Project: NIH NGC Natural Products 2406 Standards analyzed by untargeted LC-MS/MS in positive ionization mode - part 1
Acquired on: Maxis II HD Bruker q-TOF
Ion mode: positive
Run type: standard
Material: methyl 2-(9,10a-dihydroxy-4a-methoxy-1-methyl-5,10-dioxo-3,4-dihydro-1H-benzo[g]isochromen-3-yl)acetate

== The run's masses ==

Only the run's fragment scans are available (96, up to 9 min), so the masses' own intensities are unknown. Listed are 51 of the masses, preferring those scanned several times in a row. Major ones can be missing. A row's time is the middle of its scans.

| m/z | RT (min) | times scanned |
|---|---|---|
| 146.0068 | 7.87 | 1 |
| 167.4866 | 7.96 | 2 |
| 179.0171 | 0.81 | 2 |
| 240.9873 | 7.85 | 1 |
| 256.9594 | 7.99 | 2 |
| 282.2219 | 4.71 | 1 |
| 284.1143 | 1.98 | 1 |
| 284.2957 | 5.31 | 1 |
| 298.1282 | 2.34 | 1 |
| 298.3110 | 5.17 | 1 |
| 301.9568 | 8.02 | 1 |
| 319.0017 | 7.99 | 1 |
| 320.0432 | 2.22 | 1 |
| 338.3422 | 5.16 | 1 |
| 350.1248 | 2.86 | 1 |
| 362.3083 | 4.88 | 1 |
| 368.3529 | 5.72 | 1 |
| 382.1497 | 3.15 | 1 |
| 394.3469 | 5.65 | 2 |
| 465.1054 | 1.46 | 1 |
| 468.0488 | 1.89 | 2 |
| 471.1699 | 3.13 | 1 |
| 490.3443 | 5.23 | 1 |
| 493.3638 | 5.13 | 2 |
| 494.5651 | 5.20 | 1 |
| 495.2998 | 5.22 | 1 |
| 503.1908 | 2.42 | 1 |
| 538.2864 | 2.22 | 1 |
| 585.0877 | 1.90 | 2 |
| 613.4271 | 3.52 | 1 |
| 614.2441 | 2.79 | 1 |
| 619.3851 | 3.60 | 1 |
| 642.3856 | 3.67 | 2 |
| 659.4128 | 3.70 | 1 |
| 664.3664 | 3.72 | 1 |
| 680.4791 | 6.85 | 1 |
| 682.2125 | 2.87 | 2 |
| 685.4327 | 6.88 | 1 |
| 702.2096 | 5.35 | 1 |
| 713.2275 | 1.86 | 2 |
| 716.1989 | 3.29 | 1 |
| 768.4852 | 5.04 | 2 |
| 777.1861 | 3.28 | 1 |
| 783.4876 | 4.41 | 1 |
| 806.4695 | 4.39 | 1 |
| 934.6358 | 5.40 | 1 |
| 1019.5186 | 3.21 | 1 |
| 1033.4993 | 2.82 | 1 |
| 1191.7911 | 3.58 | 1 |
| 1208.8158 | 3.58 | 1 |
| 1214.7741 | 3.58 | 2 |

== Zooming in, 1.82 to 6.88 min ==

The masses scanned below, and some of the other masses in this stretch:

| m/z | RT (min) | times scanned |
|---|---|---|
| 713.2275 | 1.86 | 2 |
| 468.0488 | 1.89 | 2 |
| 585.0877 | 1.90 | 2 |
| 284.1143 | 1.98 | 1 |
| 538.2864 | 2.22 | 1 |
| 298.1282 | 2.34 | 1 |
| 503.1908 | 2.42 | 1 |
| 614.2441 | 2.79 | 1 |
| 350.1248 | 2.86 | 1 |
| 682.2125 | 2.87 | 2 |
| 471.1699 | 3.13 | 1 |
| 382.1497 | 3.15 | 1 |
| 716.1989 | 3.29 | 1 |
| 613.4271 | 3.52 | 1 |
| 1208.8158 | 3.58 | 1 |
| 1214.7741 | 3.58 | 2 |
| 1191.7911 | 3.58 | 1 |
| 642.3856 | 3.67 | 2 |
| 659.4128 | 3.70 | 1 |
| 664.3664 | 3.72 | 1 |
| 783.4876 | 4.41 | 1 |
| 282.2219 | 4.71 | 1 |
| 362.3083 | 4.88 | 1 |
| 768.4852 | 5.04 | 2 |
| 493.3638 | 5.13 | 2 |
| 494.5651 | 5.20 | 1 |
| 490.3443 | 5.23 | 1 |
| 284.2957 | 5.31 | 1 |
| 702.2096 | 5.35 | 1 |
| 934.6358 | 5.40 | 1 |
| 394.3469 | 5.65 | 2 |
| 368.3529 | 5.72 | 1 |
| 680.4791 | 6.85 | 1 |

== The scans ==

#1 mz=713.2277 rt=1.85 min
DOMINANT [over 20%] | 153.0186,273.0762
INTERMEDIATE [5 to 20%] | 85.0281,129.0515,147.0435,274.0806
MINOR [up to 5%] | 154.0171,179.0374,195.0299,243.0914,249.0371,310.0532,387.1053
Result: Likely formula C32H40O18 ([M+H]+, ion C32H41O18+). Estimated probability 0.95.
Peak formulas, by exact mass: 273.0762 = C15H13O5+ | 195.0299 = C9H7O5+ | 153.0186 = C7H5O4+ | 147.0435 = C9H7O2+ | 85.0281 = C4H5O2+
Structure candidates for C32H40O18 [M+H]+, most likely first: CC1OC(OC2C(O)C(COC3OCC(O)C(O)C3O)OC(Oc3cc(O)c4c(c3)OC(c3ccc(O)cc3)CC4=O)C2O)C(O)C(O)C1O 0.08 | Theaflavanoside II, CC1OC(OC2C(Oc3cc(O)c4c(c3)OC(c3ccc(O)cc3)CC4=O)OC(COC3OCC(O)C(O)C3O)C(O)C2O)C(O)C(O)C1O 0.05 | other 0.87

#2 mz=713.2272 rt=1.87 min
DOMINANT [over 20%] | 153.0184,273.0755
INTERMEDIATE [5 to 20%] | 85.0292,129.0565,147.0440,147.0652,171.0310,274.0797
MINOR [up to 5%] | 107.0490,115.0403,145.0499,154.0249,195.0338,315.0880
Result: Composition C32H41O18+; not identified further. Estimated probability 0.98.
Peak formulas, by exact mass: 315.0880 = C17H15O6+ | 273.0755 = C15H13O5+ | 153.0184 = C7H5O4+ | 147.0652 = C6H11O4+ | 147.0440 = C9H7O2+ | 129.0565 = C6H9O3+ | 107.0490 = C7H7O+ | 85.0292 = C4H5O2+

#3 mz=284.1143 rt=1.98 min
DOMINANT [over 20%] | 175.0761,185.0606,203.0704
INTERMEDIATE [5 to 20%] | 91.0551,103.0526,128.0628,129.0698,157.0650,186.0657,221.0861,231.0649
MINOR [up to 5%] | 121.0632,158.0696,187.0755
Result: Tentative composition C14H14N5O2+. Estimated probability 0.58.
Peak formulas, by exact mass: 175.0761 = C11H11O2+ | 157.0650 = C11H9O+ | 129.0698 = C10H9+ | 103.0526 = C8H7+ | 91.0551 = C7H7+
Structure candidates for C14H13N5O2 [M+H]+, most likely first: COc1cc2ccccc2cc1C(=O)Nc1nnn(C)n1 0.39 | other 0.61

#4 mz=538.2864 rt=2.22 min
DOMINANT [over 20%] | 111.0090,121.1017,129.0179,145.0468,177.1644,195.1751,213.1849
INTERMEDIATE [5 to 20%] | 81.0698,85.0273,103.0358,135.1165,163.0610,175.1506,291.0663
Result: Likely formula C24H40O12 ([M+NH4]+, ion C24H44NO12+). Estimated probability 0.98.
Peak formulas, by exact mass: 291.0663 = C18H11O4+ | 213.1849 = C13H25O2+ | 195.1751 = C13H23O+ | 177.1644 = C13H21+ | 163.0610 = C6H11O5+ | 135.1165 = C10H15+ | 129.0179 = C5H5O4+ | 121.1017 = C9H13+ | 111.0090 = C5H3O3+ | 85.0273 = C4H5O2+ | 81.0698 = C6H9+

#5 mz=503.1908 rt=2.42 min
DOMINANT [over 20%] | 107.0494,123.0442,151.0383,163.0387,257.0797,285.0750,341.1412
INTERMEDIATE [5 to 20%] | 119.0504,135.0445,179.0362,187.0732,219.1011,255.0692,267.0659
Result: Tentative composition C26H31O10+. Estimated probability 0.78.
Peak formulas, by exact mass: 341.1412 = C20H21O5+ | 285.0750 = C16H13O5+ | 267.0659 = C16H11O4+ | 257.0797 = C15H13O4+ | 255.0692 = C8H15O9+ | 219.1011 = C13H15O3+ | 187.0732 = C12H11O2+ | 163.0387 = C9H7O3+ | 151.0383 = C8H7O3+ | 135.0445 = C8H7O2+ | 123.0442 = C7H7O2+ | 119.0504 = C8H7O+ | 107.0494 = C7H7O+

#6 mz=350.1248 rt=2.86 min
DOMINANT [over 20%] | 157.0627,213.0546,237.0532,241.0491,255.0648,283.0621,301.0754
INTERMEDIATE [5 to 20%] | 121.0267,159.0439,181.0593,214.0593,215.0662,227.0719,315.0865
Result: Likely formula C17H16O7 ([M+NH4]+, ion C17H20NO7+). Estimated probability 0.77.
Peak formulas, by exact mass: 315.0865 = C17H15O6+ (H2O + NH3 lost) | 283.0621 = C16H11O5+ | 255.0648 = C15H11O4+ | 241.0491 = C14H9O4+ | 237.0532 = C15H9O3+ | 227.0719 = C14H11O3+ | 213.0546 = C13H9O3+ | 159.0439 = C10H7O2+ | 121.0267 = C7H5O2+
Structure candidates for C17H16O7 [M+NH4]+, most likely first: COC(=O)CC1CC23OC2(C(=O)c2c(O)cccc2C3=O)C(C)O1 0.11 | COC(=O)CC1OC(C)C2=C(O)c3c(O)cccc3C(=O)C23OC13 0.10 | other 0.79

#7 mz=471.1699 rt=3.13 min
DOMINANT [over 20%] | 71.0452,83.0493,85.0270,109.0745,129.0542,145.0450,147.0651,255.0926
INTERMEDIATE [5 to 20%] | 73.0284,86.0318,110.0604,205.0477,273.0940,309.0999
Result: Tentative composition C18H31O14+. Estimated probability 0.80.
Peak formulas, by exact mass: 309.0999 = C15H17O7+ | 273.0940 = C12H17O7+ | 205.0477 = C11H9O4+ | 147.0651 = C6H11O4+ | 129.0542 = C6H9O3+ | 85.0270 = C4H5O2+ | 83.0493 = C5H7O+ | 73.0284 = C3H5O2+

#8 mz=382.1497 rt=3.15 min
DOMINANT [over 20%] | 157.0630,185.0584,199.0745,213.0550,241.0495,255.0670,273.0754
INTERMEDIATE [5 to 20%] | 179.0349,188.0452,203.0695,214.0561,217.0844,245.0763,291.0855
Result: Likely formula C18H20O8 ([M+NH4]+, ion C18H24NO8+). Estimated probability 0.98.
Peak formulas, by exact mass: 291.0855 = C15H15O6+ (C3H9NO2 lost) | 273.0754 = C15H13O5+ | 255.0670 = C15H11O4+ | 217.0844 = C13H13O3+ | 203.0695 = C12H11O3+ | 199.0745 = C13H11O2+ | 185.0584 = C12H9O2+ | 179.0349 = C9H7O4+ | 157.0630 = C11H9O+
Structure candidates for C18H20O8 [M+NH4]+, most likely first: COC(=O)CC1CC2(OC)C(=O)c3cccc(O)c3C(=O)C2(O)C(C)O1 0.31 | COC(=O)CC1CC2(C(=O)c3c(O)cccc3C2(O)C(=O)OC)C(C)O1 0.06 | other 0.63

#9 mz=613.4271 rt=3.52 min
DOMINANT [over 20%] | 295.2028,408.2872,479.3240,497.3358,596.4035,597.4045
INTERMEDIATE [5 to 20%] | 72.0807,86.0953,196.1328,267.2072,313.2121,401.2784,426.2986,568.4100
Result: Likely formula C30H53N5O7 ([M+NH4]+, ion C30H57N6O7+). Estimated probability 0.97.
Peak formulas, by exact mass: 596.4035 = C30H54N5O7+ (NH3 lost) | 568.4100 = C29H54N5O6+ (CH3NO lost) | 497.3358 = C25H45N4O6+ | 401.2784 = C19H37N4O5+ | 267.2072 = C15H27N2O2+ | 196.1328 = C11H18NO2+ | 86.0953 = C5H12N+ | 72.0807 = C4H10N+
Structure candidates for C30H53N5O7 [M+NH4]+, most likely first: Isariin B, CCCCCCC1CC(=O)NCC(=O)NC(C(C)C)C(=O)NC(CC(C)C)C(=O)NC(C)C(=O)NC(C(C)C)C(=O)O1 0.18 | CCCCC(C)C1CC(=O)NCC(=O)NC(C(C)C)C(=O)NC(CC(C)C)C(=O)NC(C)C(=O)NC(C(C)C)C(=O)O1 0.11 | other 0.71

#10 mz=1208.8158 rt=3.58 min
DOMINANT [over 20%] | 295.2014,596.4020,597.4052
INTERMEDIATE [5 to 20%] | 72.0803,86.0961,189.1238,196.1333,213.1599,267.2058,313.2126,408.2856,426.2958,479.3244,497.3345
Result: Elutes with scan 9, and the two masses fit one molecule, C30H53N5O7, as [M+NH4]+ there and [2M+NH4]+ here. The ion is then C60H110N11O14+.

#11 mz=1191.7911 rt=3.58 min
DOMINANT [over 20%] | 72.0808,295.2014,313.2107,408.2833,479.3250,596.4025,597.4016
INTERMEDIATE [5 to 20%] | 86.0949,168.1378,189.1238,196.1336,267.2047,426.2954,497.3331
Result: Comes out with scan 9, and the two masses fit one molecule, C30H53N5O7, as [M+NH4]+ there and [2M+H]+ here. The ion is then C60H107N10O14+.
Peak formulas, by exact mass: 196.1336 = C11H18NO2+ | 189.1238 = C8H17N2O3+ | 168.1378 = C10H18NO+ | 86.0949 = C5H12N+ | 72.0808 = C4H10N+

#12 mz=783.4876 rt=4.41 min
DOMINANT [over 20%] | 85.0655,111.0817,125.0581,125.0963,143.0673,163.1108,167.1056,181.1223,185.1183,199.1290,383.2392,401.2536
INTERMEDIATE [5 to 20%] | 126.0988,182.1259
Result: Likely formula C42H70O13 ([M+H]+, ion C42H71O13+). Estimated probability 0.91.
Peak formulas, by exact mass: 401.2536 = C21H37O7+ | 185.1183 = C10H17O3+ | 181.1223 = C11H17O2+ | 167.1056 = C10H15O2+ | 163.1108 = C11H15O+ | 125.0963 = C8H13O+ | 125.0581 = C7H9O2+ | 111.0817 = C7H11O+ | 85.0655 = C5H9O+
Structure candidates for C42H70O13 [M+H]+, most likely first: CCC(O)CC1CCC(C(C)C(=O)OC(C)CC2CCC(C(C)C(=O)OC(CC)CC3CCC(C(C)C(=O)OC(C)CC4CCC(C(C)C(=O)O)O4)O3)O2)O1 0.45 | CCC(O)CC1CCC(C(C)C(=O)OC(CC)CC2CCC(C(C)C(=O)OC(C)CC3CCC(C(C)C(=O)OC(C)CC4CCC(C(C)C(=O)O)O4)O3)O2)O1 0.12 | other 0.43

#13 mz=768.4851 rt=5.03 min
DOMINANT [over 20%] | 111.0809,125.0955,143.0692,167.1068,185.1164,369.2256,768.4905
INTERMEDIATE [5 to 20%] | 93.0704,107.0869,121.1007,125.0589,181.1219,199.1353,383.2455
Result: Composition C41H70NO12+; not identified further. Estimated probability 1.00.
Peak formulas, by exact mass: 768.4905 = precursor | 185.1164 = C10H17O3+ | 181.1219 = C11H17O2+ | 167.1068 = C10H15O2+ | 143.0692 = C7H11O3+ | 125.0955 = C8H13O+ | 125.0589 = C7H9O2+ | 121.1007 = C9H13+ | 111.0809 = C7H11O+ | 107.0869 = C8H11+ | 93.0704 = C7H9+

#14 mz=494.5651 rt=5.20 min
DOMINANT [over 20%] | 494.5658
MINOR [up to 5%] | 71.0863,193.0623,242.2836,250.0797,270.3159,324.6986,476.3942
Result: Composition C34H72N+; not identified further. Estimated probability 0.90.
Peak formulas, by exact mass: 494.5658 = precursor | 270.3159 = C18H40N+ | 242.2836 = C16H36N+ | 71.0863 = C5H11+

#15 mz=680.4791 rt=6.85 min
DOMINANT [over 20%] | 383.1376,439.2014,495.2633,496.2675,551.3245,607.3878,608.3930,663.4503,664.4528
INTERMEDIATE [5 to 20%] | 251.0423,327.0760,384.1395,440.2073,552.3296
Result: Composition C42H67NO4P+; not identified further. Estimated probability 0.94.
Peak formulas, by exact mass: 663.4503 = C42H64O4P+ (NH3 lost) | 607.3878 = C38H56O4P+ (C4H11N lost) | 551.3245 = C34H48O4P+ | 495.2633 = C30H40O4P+ | 439.2014 = C26H32O4P+ | 383.1376 = C22H24O4P+ | 327.0760 = C18H16O4P+

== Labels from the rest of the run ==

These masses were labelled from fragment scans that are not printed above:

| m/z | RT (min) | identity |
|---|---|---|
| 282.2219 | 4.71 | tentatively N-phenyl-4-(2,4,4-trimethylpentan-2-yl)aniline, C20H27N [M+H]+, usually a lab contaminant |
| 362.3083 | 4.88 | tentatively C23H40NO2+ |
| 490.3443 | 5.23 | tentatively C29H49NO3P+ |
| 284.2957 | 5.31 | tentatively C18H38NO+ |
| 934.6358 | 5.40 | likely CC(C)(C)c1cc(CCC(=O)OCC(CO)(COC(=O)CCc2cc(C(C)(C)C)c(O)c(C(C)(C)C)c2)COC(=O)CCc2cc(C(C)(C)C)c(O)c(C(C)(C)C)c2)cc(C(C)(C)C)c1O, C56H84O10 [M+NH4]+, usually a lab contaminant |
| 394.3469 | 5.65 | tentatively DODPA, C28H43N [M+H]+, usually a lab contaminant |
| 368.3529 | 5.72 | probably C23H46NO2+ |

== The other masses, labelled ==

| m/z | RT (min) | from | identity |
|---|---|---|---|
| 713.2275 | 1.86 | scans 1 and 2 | probably C32H40O18 [M+H]+ |
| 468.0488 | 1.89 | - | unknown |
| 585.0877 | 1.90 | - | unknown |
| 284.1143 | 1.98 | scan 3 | tentatively C14H14N5O2+ |
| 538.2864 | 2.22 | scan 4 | probably C24H40O12 [M+NH4]+ |
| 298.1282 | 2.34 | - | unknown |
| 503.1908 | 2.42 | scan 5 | tentatively C26H31O10+ |
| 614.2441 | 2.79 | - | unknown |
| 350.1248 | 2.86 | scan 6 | probably C17H16O7 [M+NH4]+ |
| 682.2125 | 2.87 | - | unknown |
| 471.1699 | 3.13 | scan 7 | tentatively C18H31O14+ |
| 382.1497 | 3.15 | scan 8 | probably C18H20O8 [M+NH4]+ |
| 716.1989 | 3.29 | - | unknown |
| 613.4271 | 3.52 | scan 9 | probably C30H53N5O7 [M+NH4]+ |
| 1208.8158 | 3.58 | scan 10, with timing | probably [2M+NH4]+ of the molecule that gives 613.4271 (C30H53N5O7) |
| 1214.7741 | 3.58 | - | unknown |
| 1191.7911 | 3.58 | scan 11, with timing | probably [2M+H]+ of the molecule that gives 613.4271 (C30H53N5O7) |
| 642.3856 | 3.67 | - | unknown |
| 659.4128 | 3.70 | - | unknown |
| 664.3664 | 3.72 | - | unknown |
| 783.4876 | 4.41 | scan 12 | probably C42H70O13 [M+H]+ |
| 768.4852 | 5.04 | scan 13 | C41H70NO12+ |
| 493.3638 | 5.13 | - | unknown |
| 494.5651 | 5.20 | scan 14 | C34H72N+ |
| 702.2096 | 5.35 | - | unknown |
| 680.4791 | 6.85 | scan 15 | C42H67NO4P+ |

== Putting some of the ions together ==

- At 3.52 min, 3 masses probably come from one molecule, C30H53N5O7: 613.4271 [M+NH4]+, 1191.7911 [2M+H]+ and 1208.8158 [2M+NH4]+.